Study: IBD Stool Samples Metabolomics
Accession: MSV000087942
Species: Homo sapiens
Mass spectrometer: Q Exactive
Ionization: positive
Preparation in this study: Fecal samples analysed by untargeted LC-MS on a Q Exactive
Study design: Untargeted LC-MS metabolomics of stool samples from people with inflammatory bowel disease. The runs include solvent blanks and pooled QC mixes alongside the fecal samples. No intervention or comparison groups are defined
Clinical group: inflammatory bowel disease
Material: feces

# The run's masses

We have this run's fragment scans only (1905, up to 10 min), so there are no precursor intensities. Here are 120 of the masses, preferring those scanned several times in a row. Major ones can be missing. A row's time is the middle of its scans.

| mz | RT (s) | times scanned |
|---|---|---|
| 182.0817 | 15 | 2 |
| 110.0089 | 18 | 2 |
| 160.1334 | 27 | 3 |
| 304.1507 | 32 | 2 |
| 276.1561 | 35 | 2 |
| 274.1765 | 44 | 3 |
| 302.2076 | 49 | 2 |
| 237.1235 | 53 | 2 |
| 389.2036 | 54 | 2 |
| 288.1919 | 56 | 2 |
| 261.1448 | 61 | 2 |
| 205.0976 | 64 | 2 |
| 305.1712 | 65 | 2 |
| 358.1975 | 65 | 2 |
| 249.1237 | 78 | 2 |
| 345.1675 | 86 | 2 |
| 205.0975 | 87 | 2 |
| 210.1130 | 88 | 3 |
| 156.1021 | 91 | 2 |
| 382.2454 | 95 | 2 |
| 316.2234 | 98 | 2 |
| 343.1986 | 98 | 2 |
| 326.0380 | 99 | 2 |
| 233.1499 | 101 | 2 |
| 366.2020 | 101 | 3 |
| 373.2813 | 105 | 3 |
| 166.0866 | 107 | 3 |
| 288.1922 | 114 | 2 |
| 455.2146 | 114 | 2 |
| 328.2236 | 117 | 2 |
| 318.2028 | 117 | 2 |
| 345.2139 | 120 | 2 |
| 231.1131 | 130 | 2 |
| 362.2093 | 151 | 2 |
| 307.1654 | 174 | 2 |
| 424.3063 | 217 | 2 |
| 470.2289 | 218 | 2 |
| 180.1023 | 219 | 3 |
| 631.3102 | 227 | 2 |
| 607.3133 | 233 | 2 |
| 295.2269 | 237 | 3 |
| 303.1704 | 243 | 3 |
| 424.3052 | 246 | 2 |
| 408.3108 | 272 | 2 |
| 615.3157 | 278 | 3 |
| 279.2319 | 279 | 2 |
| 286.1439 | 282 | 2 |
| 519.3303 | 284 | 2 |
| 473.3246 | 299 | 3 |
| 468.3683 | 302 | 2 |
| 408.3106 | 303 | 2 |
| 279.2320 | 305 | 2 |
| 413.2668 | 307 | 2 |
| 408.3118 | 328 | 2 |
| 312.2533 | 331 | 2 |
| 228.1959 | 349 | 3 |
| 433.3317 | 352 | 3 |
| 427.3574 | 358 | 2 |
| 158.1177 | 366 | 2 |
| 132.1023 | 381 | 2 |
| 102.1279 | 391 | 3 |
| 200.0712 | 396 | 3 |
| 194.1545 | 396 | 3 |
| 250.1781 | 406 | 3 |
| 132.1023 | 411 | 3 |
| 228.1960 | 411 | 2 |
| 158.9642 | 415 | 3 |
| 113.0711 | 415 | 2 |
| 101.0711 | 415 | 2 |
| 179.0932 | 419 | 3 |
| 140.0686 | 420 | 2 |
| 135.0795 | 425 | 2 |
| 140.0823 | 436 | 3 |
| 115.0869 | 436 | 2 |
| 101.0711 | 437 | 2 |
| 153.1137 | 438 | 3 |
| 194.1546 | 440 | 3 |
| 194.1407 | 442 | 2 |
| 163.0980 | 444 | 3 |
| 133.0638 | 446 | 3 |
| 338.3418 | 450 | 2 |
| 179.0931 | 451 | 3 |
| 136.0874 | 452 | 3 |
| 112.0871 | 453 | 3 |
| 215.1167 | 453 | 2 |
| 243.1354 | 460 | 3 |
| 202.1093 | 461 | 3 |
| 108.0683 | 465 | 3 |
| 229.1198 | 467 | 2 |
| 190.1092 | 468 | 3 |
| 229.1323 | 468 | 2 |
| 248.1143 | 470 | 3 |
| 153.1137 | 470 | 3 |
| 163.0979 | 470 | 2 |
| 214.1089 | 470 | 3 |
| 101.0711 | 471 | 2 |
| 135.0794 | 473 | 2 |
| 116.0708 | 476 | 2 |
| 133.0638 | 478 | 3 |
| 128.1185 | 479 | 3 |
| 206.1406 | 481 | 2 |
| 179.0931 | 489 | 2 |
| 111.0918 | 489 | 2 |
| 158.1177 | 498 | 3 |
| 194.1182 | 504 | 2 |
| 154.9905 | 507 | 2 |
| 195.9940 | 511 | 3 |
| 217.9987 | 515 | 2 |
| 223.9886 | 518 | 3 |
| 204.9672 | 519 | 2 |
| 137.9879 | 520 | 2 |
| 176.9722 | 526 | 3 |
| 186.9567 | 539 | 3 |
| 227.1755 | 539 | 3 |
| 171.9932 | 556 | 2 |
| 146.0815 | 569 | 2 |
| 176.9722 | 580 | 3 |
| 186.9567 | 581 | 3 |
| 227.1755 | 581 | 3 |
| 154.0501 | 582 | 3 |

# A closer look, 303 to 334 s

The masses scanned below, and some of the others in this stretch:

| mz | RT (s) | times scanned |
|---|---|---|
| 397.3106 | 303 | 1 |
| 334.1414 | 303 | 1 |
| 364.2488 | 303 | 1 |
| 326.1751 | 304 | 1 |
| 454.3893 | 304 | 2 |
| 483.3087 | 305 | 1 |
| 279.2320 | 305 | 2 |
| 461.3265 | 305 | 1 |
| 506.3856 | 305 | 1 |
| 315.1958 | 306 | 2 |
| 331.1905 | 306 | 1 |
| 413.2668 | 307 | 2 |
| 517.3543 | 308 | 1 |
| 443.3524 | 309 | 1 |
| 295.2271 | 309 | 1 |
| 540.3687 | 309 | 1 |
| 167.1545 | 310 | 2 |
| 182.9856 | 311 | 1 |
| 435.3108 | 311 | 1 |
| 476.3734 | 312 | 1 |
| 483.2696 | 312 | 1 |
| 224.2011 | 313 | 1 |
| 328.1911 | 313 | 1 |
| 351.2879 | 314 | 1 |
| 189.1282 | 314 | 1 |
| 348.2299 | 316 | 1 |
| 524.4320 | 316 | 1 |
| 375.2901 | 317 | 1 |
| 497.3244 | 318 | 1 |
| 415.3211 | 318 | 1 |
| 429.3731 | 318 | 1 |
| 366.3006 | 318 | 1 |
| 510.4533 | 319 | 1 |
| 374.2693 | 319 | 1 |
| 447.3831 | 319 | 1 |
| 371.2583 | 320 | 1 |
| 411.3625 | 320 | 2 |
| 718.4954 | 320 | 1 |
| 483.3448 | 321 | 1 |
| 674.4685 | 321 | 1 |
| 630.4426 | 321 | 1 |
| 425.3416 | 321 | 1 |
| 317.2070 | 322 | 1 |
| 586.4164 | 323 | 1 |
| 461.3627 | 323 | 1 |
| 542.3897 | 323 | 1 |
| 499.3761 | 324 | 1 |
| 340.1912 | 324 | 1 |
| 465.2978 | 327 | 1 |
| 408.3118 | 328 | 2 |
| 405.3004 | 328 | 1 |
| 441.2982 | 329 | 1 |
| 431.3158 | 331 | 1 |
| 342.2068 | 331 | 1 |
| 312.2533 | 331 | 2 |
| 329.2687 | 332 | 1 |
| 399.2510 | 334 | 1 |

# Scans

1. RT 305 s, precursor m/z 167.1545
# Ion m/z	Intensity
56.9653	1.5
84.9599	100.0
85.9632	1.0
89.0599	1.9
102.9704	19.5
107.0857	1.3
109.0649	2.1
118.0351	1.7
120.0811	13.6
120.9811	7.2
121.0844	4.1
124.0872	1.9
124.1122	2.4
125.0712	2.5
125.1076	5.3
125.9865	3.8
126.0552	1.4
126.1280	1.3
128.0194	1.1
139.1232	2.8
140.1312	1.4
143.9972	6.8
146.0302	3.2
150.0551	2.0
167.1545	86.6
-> Best ion formula, uncertain: C10H19N2+. The call may need more than this one scan. Some main peaks are unassigned, so the spectrum may be mixed.

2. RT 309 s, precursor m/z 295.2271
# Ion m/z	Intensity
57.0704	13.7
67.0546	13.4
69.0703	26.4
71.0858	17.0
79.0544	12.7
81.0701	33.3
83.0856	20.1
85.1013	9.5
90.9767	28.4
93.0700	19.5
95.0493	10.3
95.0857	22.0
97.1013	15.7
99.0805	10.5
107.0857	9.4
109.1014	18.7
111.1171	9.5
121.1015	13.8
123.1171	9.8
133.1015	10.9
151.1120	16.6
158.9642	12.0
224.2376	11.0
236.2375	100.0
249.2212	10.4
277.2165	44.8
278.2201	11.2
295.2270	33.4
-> The ion is C18H31O3+. (p = 1.00).
Fragment ions:
57.0704 C4H9+
67.0546 C5H7+
69.0703 C5H9+
71.0858 C5H11+
79.0544 C6H7+
81.0701 C6H9+
83.0856 C6H11+
85.1013 C6H13+
93.0700 C7H9+
95.0493 C6H7O+
95.0857 C7H11+
97.1013 C7H13+ loss of C11H18O3
99.0805 C6H11O+ loss of C12H20O2
107.0857 C8H11+ loss of C10H20O3
109.1014 C8H13+ loss of C10H18O3
111.1171 C8H15+ loss of C10H16O3
121.1015 C9H13+ loss of C9H18O3
123.1171 C9H15+ loss of C9H16O3
133.1015 C10H13+ loss of C8H18O3
151.1120 C10H15O+ loss of C8H16O2
249.2212 C17H29O+ loss of CH2O2
277.2165 C18H29O2+ loss of H2O
295.2270 precursor

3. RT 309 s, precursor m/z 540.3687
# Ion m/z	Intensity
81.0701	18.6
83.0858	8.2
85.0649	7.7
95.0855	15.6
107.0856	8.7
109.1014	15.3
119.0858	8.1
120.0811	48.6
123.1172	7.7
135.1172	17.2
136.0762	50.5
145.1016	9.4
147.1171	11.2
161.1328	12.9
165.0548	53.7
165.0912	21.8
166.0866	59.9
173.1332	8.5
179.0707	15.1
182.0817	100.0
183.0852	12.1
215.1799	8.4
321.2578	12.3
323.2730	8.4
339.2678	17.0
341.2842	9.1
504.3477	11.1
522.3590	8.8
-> [M+H]+ of C33H49NO5; a weak lead is tyrosinolithocholic acid, CC(CCC(=O)NC(Cc1ccc(O)cc1)C(=O)O)C1CCC2C3CCC4CC(O)CCC4(C)C3CCC12C or something close to it. (p = 0.52). Class: Steroids and steroid derivatives.
Fragment ions:
81.0701 C6H9+
83.0858 C6H11+
85.0649 C5H9O+
95.0855 C7H11+
107.0856 C8H11+
109.1014 C8H13+
119.0858 C9H11+
120.0811 C8H10N+
123.1172 C9H15+
135.1172 C10H15+
136.0762 C8H10NO+
145.1016 C11H13+
147.1171 C11H15+
161.1328 C12H17+
165.0548 C9H9O3+
165.0912 C10H13O2+
166.0866 C9H12NO2+
173.1332 C13H17+
179.0707 C10H11O3+
182.0817 C9H12NO3+
215.1799 C16H23+
321.2578 C24H33+
323.2730 C24H35+
339.2678 C24H35O+
341.2842 C24H37O+ loss of C9H13NO4
504.3477 C33H46NO3+ loss of 2 H2O
522.3590 C33H48NO4+ loss of H2O
Candidates for C33H49NO5 [M+H]+, with the chance of each:
tyrosinolithocholic acid, CC(CCC(=O)NC(Cc1ccc(O)cc1)C(=O)O)C1CCC2C3CCC4CC(O)CCC4(C)C3CCC12C: 32%
CC(CCC(=O)NC(Cc1ccc(O)cc1)C(=O)O)C1CCC2C3C(O)CC4CCCCC4(C)C3CCC12C (in silico): 4%
other: 64%

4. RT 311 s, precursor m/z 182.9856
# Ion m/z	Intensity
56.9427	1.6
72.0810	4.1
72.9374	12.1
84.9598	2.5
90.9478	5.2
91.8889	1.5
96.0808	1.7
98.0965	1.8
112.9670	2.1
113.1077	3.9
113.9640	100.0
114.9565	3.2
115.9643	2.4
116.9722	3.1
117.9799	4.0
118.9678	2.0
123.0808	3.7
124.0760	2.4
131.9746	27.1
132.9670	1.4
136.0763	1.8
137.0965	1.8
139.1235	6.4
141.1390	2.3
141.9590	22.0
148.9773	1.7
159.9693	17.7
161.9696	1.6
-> Likely inorganic or metal-containing ion. (p = 0.80)

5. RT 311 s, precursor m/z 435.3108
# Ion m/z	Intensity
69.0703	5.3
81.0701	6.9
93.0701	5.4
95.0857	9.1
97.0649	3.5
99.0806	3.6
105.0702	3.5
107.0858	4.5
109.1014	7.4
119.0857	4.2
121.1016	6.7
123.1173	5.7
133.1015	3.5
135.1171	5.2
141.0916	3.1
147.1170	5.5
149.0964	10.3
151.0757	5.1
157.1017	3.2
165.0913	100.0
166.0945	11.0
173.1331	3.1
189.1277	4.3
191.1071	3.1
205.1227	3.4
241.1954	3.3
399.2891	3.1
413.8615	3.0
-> Likely formula C26H42O5 ([M+H]+, ion C26H43O5+). (p = 0.76).
Fragment ions:
69.0703 C5H9+
81.0701 C6H9+
93.0701 C7H9+
95.0857 C7H11+
107.0858 C8H11+
109.1014 C8H13+
119.0857 C9H11+
121.1016 C9H13+
123.1173 C9H15+
135.1171 C10H15+
147.1170 C11H15+
149.0964 C10H13O+
151.0757 C9H11O2+
165.0913 C10H13O2+
189.1277 C13H17O+

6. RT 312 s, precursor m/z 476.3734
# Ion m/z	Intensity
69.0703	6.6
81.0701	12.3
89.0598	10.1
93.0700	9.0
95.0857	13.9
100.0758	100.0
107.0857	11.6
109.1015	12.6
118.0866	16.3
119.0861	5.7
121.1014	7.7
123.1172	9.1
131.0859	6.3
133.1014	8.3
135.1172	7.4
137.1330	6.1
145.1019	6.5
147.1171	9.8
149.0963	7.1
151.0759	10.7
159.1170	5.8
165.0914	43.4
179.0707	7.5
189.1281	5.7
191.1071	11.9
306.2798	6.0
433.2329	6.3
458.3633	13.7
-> The ion is C29H50NO4+. (p = 0.92). Class: Steroids and steroid derivatives. A better scan would help confirm this.
Fragment ions:
69.0703 C5H9+
81.0701 C6H9+
93.0700 C7H9+
95.0857 C7H11+
100.0758 C5H10NO+
107.0857 C8H11+
109.1015 C8H13+
118.0866 C5H12NO2+
119.0861 C9H11+
121.1014 C9H13+
123.1172 C9H15+
131.0859 C10H11+
133.1014 C10H13+
135.1172 C10H15+
137.1330 C10H17+
145.1019 C11H13+
147.1171 C11H15+
149.0963 C10H13O+
151.0759 C9H11O2+
159.1170 C12H15+
165.0914 C10H13O2+
179.0707 C10H11O3+
189.1281 C13H17O+
191.1071 C12H15O2+
306.2798 C20H36NO+ loss of C9H14O3
458.3633 C29H48NO3+ loss of H2O

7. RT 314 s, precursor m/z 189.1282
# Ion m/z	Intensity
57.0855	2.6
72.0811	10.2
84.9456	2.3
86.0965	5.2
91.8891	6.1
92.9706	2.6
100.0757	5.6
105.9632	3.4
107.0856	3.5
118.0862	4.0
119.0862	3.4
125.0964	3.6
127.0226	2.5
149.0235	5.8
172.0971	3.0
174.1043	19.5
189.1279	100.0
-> Mass differences fit C5H8O4 to 57.0855. Low-mass fragments fit 119.0862 C9H11+, 107.0856 C8H11+. Formula: undetermined. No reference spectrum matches.

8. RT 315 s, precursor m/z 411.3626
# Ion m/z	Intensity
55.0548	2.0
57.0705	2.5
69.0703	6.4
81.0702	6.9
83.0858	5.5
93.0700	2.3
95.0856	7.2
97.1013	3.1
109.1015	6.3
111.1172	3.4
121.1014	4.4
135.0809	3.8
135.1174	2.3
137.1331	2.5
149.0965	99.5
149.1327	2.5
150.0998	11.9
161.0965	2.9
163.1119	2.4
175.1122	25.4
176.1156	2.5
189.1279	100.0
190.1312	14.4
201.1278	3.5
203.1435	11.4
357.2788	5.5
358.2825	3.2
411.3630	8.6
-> [M+H]+ of C29H46O; a weak lead is CC(C)=CCCC(C)CCCC(C)=CCCC1(C)CCc2cc(C)c(C)c(C)c2O1 or something close to it. (p = 0.51). Class: Prenol lipids.
Fragment ions:
69.0703 C5H9+
81.0702 C6H9+
83.0858 C6H11+
95.0856 C7H11+
109.1015 C8H13+
121.1014 C9H13+
149.0965 C10H13O+
175.1122 C12H15O+
189.1279 C13H17O+
203.1435 C14H19O+
411.3630 precursor
Candidates, with the chance of each:
CC(C)=CCCC(C)CCCC(C)=CCCC1(C)CCc2cc(C)c(C)c(C)c2O1 as [M+H]+: 9%
CC(C)=CCCC(C)CCCC(C)CCCC1(C)CCc2c(C)c(O)c(C)c(C)c2O1 as [M+H-H2O]+: 6%
CC(C)=CCCC(C)CCCC(C)=CCCC1(C)CCc2c(C)cc(C)c(C)c2O1 as [M+H]+ (in silico): 3%
other: 82%

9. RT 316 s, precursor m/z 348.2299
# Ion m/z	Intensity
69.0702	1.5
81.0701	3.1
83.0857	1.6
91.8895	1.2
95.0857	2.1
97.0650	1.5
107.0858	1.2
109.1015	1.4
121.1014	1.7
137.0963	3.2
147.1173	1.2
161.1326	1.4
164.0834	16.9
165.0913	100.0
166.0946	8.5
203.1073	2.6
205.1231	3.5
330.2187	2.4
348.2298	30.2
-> Formula candidates: C17H35NO4P+ 0.36. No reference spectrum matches.

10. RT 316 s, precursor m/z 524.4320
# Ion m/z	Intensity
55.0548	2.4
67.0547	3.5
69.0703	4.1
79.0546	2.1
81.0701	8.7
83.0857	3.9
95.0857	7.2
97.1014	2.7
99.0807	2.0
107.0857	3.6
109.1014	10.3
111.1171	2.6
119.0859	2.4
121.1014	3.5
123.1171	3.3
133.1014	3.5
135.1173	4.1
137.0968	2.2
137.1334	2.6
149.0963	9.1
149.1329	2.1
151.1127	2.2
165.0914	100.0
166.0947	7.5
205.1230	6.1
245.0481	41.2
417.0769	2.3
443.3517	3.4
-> Likely formula C31H54O5 ([M+NH4]+, ion C31H58NO5+). (p = 0.75).
Fragment ions:
69.0703 C5H9+
81.0701 C6H9+
95.0857 C7H11+
109.1014 C8H13+
135.1173 C10H15+
149.0963 C10H13O+
165.0914 C10H13O2+
205.1230 C13H17O2+

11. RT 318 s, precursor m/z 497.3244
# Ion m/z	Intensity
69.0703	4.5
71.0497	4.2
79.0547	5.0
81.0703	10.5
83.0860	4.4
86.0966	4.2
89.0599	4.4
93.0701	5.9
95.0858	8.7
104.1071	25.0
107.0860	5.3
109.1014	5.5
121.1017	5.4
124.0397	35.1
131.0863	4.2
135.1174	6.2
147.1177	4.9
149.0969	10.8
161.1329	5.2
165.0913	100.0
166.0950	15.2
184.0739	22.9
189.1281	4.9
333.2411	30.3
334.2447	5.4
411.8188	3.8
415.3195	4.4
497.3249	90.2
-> Best ion formula, uncertain: C29H46NaO5+. Another ion of the same compound would help confirm this. (p = 0.75).
Fragment ions:
69.0703 C5H9+
71.0497 C4H7O+
79.0547 C6H7+
81.0703 C6H9+
83.0860 C6H11+
93.0701 C7H9+
95.0858 C7H11+
107.0860 C8H11+
109.1014 C8H13+
121.1017 C9H13+
131.0863 C10H11+
135.1174 C10H15+
147.1177 C11H15+
149.0969 C10H13O+
161.1329 C12H17+
165.0913 C10H13O2+
189.1281 C13H17O+
333.2411 C19H34NaO3+ loss of C10H12O2
415.3195 C25H44NaO3+ loss of C4H2O2
497.3249 precursor

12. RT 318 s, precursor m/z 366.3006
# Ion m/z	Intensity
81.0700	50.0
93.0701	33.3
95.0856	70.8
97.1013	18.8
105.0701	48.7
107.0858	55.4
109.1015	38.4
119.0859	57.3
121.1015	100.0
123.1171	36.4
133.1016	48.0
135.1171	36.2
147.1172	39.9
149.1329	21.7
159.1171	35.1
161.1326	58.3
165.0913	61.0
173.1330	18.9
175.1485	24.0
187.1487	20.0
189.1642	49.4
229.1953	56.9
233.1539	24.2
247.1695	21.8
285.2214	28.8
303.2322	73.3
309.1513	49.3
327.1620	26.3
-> Likely formula C22H36O3 ([M+NH4]+, ion C22H40NO3+). (p = 0.73).
Fragment ions:
81.0700 C6H9+
93.0701 C7H9+
95.0856 C7H11+
97.1013 C7H13+
105.0701 C8H9+
107.0858 C8H11+
109.1015 C8H13+
119.0859 C9H11+
121.1015 C9H13+
123.1171 C9H15+
133.1016 C10H13+
135.1171 C10H15+
147.1172 C11H15+
149.1329 C11H17+
159.1171 C12H15+
161.1326 C12H17+
165.0913 C10H13O2+
173.1330 C13H17+
175.1485 C13H19+ loss of C9H21NO3
187.1487 C14H19+
189.1642 C14H21+ loss of C8H19NO3
285.2214 C20H29O+
303.2322 C20H31O2+

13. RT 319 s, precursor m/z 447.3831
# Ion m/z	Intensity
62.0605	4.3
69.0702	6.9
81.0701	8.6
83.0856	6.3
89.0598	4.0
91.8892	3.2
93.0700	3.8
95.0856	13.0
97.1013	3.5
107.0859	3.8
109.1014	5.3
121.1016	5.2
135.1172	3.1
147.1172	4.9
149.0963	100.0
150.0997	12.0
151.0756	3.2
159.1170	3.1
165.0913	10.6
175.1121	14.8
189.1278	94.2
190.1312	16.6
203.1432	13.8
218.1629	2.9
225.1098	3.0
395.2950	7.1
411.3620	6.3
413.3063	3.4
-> Likely formula C29H50O3 ([M+H]+, ion C29H51O3+). (p = 0.81). Class: Prenol lipids.
Fragment ions:
69.0702 C5H9+
81.0701 C6H9+
83.0856 C6H11+
95.0856 C7H11+
109.1014 C8H13+
121.1016 C9H13+
147.1172 C11H15+
149.0963 C10H13O+
165.0913 C10H13O2+
175.1121 C12H15O+
189.1278 C13H17O+
203.1432 C14H19O+
411.3620 C29H47O+ loss of 2 H2O

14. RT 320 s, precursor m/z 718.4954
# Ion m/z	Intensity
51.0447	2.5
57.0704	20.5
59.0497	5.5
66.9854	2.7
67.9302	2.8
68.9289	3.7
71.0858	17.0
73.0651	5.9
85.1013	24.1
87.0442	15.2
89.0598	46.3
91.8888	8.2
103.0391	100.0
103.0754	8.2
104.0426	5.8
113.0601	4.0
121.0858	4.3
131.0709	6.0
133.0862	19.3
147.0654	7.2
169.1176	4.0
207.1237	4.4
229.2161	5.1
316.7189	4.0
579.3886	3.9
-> [M+NH4]+ of C34H68O14; probably CCCCCCCCCCOCCOCCOCCOCCOCCOCCOCCOCCOCCOCCOCCOCC(=O)O or a near isomer. (p = 0.70). Class: Carboxylic acids and derivatives.
Fragment ions:
57.0704 C4H9+
59.0497 C3H7O+
71.0858 C5H11+
73.0651 C4H9O+
85.1013 C6H13+
87.0442 C4H7O2+
89.0598 C4H9O2+
103.0391 C4H7O3+
103.0754 C5H11O2+
121.0858 C5H13O3+
131.0709 C6H11O3+
133.0862 C6H13O3+
147.0654 C6H11O4+
207.1237 C9H19O5+
229.2161 C14H29O2+

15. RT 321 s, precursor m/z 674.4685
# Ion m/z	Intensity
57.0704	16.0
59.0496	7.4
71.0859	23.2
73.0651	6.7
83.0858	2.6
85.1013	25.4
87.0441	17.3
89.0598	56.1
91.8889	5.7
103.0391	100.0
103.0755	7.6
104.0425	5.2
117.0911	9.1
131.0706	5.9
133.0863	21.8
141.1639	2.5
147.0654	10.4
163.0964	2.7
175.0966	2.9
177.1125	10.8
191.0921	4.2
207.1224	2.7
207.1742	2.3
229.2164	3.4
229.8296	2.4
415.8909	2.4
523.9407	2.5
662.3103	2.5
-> [M+NH4]+ of C32H64O13; a weak lead is CCCCCCCCCCOCCOCCOCCOCCOCCOCCOCCOCCOCCOCCOCC(=O)O or something close to it. (p = 0.64).
Fragment ions:
57.0704 C4H9+
59.0496 C3H7O+
71.0859 C5H11+
73.0651 C4H9O+
85.1013 C6H13+
87.0441 C4H7O2+
89.0598 C4H9O2+
103.0391 C4H7O3+
103.0755 C5H11O2+
117.0911 C6H13O2+
131.0706 C6H11O3+
133.0863 C6H13O3+
147.0654 C6H11O4+
177.1125 C8H17O4+
191.0921 C8H15O5+

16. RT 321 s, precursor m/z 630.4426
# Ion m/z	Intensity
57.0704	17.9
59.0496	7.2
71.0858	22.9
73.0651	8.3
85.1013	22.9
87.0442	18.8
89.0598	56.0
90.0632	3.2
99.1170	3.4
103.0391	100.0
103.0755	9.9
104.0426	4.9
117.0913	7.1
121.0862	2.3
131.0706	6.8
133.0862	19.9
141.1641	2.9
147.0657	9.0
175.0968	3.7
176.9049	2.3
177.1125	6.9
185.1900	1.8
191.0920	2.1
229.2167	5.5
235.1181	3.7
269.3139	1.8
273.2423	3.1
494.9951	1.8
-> [M+NH4]+ of C30H60O12; a weak lead is CCCCCCCCCCOCCOCCOCCOCCOCCOCCOCCOCCOCCOCC(=O)O or something close to it. (p = 0.70). Class: Carboxylic acids and derivatives.
Fragment ions:
57.0704 C4H9+
59.0496 C3H7O+
71.0858 C5H11+
73.0651 C4H9O+
85.1013 C6H13+
87.0442 C4H7O2+
89.0598 C4H9O2+
103.0391 C4H7O3+
103.0755 C5H11O2+
117.0913 C6H13O2+
131.0706 C6H11O3+
133.0862 C6H13O3+
147.0657 C6H11O4+
177.1125 C8H17O4+
229.2167 C14H29O2+

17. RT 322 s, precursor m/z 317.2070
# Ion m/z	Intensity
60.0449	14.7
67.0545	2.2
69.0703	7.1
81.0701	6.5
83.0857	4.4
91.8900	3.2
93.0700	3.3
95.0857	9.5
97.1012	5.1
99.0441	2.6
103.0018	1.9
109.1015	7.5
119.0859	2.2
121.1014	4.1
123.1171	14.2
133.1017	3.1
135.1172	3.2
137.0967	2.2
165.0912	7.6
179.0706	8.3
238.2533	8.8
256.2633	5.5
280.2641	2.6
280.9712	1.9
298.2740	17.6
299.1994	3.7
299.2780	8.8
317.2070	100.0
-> Best ion formula, uncertain: C15H29N2O5+. May be an in-source fragment. (p = 0.51).
Fragment ions:
60.0449 C2H6NO+
67.0545 C5H7+
69.0703 C5H9+
81.0701 C6H9+
83.0857 C6H11+
93.0700 C7H9+
95.0857 C7H11+
97.1012 C7H13+
99.0441 C5H7O2+
103.0018 C3H3O4+
109.1015 C8H13+
119.0859 C9H11+
121.1014 C9H13+ loss of C6H16N2O5
123.1171 C9H15+ loss of C6H14N2O5
133.1017 C10H13+
135.1172 C10H15+ loss of C5H14N2O5
137.0967 C9H13O+ loss of C6H16N2O4
165.0912 C10H13O2+
317.2070 precursor

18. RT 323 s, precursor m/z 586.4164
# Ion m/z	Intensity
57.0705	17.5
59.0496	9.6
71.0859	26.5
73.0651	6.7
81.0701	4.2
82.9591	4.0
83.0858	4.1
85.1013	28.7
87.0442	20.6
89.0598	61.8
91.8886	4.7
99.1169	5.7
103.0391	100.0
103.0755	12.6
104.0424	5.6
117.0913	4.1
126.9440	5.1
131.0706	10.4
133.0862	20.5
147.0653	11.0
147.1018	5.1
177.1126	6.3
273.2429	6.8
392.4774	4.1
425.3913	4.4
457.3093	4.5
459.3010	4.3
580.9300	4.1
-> [M+NH4]+ of C28H56O11; a weak lead is CCCCCCCCCCOCCOCCOCCOCCOCCOCCOCCOCCOCC(=O)O or something close to it. (p = 0.68). Class: Carboxylic acids and derivatives.
Fragment ions:
57.0705 C4H9+
59.0496 C3H7O+
71.0859 C5H11+
73.0651 C4H9O+
81.0701 C6H9+
83.0858 C6H11+
85.1013 C6H13+
87.0442 C4H7O2+
89.0598 C4H9O2+
99.1169 C7H15+
103.0391 C4H7O3+
103.0755 C5H11O2+
117.0913 C6H13O2+
131.0706 C6H11O3+
133.0862 C6H13O3+
147.0653 C6H11O4+
147.1018 C7H15O3+
177.1126 C8H17O4+
273.2429 C16H33O3+

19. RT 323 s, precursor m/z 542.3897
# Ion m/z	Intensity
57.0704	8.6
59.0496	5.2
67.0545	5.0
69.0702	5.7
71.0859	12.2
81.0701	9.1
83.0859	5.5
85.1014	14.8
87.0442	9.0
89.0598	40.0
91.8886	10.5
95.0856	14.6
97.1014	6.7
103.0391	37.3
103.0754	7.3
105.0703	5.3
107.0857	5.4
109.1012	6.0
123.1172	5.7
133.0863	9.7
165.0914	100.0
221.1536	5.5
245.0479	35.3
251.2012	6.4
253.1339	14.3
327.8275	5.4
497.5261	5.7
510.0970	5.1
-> Likely formula C26H52O10 ([M+NH4]+, ion C26H56NO10+). (p = 0.82). Class: Carboxylic acids and derivatives. A better scan would help confirm this.
Fragment ions:
57.0704 C4H9+
59.0496 C3H7O+
67.0545 C5H7+
69.0702 C5H9+
71.0859 C5H11+
81.0701 C6H9+
83.0859 C6H11+
85.1014 C6H13+
87.0442 C4H7O2+
89.0598 C4H9O2+
95.0856 C7H11+
97.1014 C7H13+
103.0391 C4H7O3+
103.0754 C5H11O2+
105.0703 C8H9+
107.0857 C8H11+
109.1012 C8H13+
123.1172 C9H15+
133.0863 C6H13O3+
165.0914 C10H13O2+
221.1536 C14H21O2+
251.2012 C16H27O2+
Candidates for C26H52O10 [M+NH4]+, with the chance of each:
CCCCCCCCCCOCCOCCOCCOCCOCCOCCOCCOCC(=O)O: 40%
CCCCCCOCCOCCOCCOCCOCCOCCOCCOCC(=O)OC(C)(C)C: 15%
other: 45%

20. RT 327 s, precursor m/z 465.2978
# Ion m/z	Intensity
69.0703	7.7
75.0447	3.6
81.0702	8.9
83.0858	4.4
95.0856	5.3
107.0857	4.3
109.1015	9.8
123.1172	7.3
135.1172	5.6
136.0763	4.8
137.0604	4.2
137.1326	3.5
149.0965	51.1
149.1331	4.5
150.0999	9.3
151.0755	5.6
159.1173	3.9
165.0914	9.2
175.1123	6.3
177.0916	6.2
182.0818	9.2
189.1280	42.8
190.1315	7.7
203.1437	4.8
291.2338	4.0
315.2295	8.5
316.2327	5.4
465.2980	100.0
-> Likely formula C28H42O4 ([M+Na]+, ion C28H42NaO4+). Another ion of the same compound would help confirm this. (p = 0.76).
Fragment ions:
69.0703 C5H9+
75.0447 C3H7O2+
81.0702 C6H9+
83.0858 C6H11+
95.0856 C7H11+
107.0857 C8H11+
109.1015 C8H13+
123.1172 C9H15+
135.1172 C10H15+
137.0604 C8H9O2+
137.1326 C10H17+
149.0965 C10H13O+
149.1331 C11H17+
151.0755 C9H11O2+
159.1173 C12H15+
165.0914 C10H13O2+
175.1123 C12H15O+
177.0916 C11H13O2+
189.1280 C13H17O+
203.1437 C14H19O+
315.2295 C19H32NaO2+ loss of C9H10O2
465.2980 precursor

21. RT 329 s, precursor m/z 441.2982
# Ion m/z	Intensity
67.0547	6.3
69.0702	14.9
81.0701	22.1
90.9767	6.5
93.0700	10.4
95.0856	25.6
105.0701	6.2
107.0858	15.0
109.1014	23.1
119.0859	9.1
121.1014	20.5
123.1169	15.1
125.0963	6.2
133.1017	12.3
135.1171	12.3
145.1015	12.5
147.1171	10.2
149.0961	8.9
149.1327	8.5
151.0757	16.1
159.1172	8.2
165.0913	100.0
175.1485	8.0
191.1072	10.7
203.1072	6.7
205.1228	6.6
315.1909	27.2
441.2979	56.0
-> Best ion formula, uncertain: C26H42NaO4+. (p = 0.51).
Fragment ions:
67.0547 C5H7+
69.0702 C5H9+
81.0701 C6H9+
93.0700 C7H9+
95.0856 C7H11+
105.0701 C8H9+
107.0858 C8H11+
109.1014 C8H13+
119.0859 C9H11+
121.1014 C9H13+
123.1169 C9H15+
125.0963 C8H13O+
133.1017 C10H13+
135.1171 C10H15+
145.1015 C11H13+
147.1171 C11H15+
149.0961 C10H13O+
149.1327 C11H17+
151.0757 C9H11O2+
159.1172 C12H15+
165.0913 C10H13O2+
175.1485 C13H19+
191.1072 C12H15O2+
203.1072 C13H15O2+
205.1228 C13H17O2+
441.2979 precursor
Candidates for C26H42O4 [M+Na]+, with the chance of each:
11'-Carboxy-alpha-chromanol, Cc1c(C)c2c(c(C)c1O)CCC(C)(CCCC(C)CCCC(C)CCC(=O)O)O2: 29%
Cc1c(C)c2c(c(C)c1OCOCO)CCC(C)(C=CCC(C)CCCC(C)C)O2: 11%
other: 60%

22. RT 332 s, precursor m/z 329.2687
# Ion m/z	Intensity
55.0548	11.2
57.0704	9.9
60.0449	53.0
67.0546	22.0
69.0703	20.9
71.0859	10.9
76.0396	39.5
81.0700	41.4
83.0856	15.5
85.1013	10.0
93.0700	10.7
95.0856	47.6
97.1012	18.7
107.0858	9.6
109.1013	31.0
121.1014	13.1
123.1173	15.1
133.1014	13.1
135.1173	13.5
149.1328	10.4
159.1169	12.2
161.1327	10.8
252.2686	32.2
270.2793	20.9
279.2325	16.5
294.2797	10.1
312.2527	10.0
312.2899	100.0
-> Best ion formula, uncertain: C19H37O4+. (p = 0.53).
Fragment ions:
55.0548 C4H7+
57.0704 C4H9+
67.0546 C5H7+
69.0703 C5H9+
71.0859 C5H11+
81.0700 C6H9+
83.0856 C6H11+
85.1013 C6H13+
93.0700 C7H9+
95.0856 C7H11+
97.1012 C7H13+
107.0858 C8H11+
109.1013 C8H13+
121.1014 C9H13+
123.1173 C9H15+
133.1014 C10H13+
135.1173 C10H15+
149.1328 C11H17+
159.1169 C12H15+
161.1327 C12H17+
279.2325 C18H31O2+

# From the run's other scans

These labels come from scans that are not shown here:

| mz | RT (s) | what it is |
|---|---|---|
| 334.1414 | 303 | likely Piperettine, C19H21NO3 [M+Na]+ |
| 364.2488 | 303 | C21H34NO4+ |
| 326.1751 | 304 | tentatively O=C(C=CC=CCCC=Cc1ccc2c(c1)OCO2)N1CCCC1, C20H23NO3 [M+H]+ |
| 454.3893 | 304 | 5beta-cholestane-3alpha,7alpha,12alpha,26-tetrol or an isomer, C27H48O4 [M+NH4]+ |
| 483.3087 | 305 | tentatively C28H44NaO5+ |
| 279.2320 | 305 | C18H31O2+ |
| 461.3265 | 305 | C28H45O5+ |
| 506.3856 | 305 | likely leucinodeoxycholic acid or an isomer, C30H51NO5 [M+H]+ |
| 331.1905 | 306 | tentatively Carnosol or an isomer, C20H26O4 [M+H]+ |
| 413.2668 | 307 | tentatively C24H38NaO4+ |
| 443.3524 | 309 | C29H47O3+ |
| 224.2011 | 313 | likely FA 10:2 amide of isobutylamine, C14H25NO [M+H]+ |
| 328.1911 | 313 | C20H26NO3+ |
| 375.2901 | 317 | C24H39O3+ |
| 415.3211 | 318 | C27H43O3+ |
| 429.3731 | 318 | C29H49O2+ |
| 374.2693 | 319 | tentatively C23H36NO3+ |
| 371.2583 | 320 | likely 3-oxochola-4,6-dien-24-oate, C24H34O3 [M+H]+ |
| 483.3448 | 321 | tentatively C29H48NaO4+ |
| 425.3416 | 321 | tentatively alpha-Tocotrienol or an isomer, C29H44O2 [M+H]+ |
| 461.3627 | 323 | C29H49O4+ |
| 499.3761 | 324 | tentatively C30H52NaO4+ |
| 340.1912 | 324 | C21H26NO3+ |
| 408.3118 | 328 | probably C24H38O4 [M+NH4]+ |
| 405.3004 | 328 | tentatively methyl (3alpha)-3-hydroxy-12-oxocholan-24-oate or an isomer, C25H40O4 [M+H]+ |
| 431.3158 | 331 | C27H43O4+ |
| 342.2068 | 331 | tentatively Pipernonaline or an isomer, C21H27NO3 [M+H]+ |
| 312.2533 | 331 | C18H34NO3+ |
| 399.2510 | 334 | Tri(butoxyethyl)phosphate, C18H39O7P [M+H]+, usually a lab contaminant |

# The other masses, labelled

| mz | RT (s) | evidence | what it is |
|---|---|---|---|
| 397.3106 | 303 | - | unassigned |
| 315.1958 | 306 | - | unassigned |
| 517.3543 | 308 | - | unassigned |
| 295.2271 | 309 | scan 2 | C18H31O3+ |
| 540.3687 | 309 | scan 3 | tentatively tyrosinolithocholic acid or an isomer, C33H49NO5 [M+H]+ |
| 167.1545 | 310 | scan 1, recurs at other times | tentatively C10H19N2+ (the spectrum may be mixed) (perhaps background, or a peak's tail) |
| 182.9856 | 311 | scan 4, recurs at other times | probably an inorganic or metal-containing ion (perhaps background, or a peak's tail) |
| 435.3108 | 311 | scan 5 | probably C26H42O5 [M+H]+ |
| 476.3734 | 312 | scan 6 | probably C29H50NO4+ |
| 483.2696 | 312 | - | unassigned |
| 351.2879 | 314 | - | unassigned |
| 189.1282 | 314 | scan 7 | unassigned |
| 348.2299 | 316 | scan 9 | unassigned |
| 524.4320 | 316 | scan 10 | probably C31H54O5 [M+NH4]+ |
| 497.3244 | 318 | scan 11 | tentatively C29H46NaO5+ |
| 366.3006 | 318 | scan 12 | probably C22H36O3 [M+NH4]+ |
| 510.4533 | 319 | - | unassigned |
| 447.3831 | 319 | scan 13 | probably C29H50O3 [M+H]+ |
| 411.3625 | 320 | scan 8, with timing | tentatively CC(C)=CCCC(C)CCCC(C)=CCCC1(C)CCc2cc(C)c(C)c(C)c2O1 or an isomer, C29H46O [M+H]+, though it may just be [M+H-2H2O]+ of the molecule that gives 447.3831 (C29H50O3) |
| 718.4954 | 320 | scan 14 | likely CCCCCCCCCCOCCOCCOCCOCCOCCOCCOCCOCCOCCOCCOCCOCC(=O)O or an isomer, C34H68O14 [M+NH4]+, usually a lab contaminant |
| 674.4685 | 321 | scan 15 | tentatively CCCCCCCCCCOCCOCCOCCOCCOCCOCCOCCOCCOCCOCCOCC(=O)O or an isomer, C32H64O13 [M+NH4]+, usually a lab contaminant |
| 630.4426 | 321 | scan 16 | tentatively CCCCCCCCCCOCCOCCOCCOCCOCCOCCOCCOCCOCCOCC(=O)O or an isomer, C30H60O12 [M+NH4]+, usually a lab contaminant |
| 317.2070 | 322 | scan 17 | tentatively C15H29N2O5+ |
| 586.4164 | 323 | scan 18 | tentatively CCCCCCCCCCOCCOCCOCCOCCOCCOCCOCCOCCOCC(=O)O or an isomer, C28H56O11 [M+NH4]+, usually a lab contaminant |
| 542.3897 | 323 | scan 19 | probably C26H52O10 [M+NH4]+, in a PEG-type series, so probably a contaminant |
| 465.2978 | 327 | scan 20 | probably C28H42O4 [M+Na]+ |
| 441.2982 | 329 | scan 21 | tentatively C26H42NaO4+ |
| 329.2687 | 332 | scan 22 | tentatively C19H37O4+ |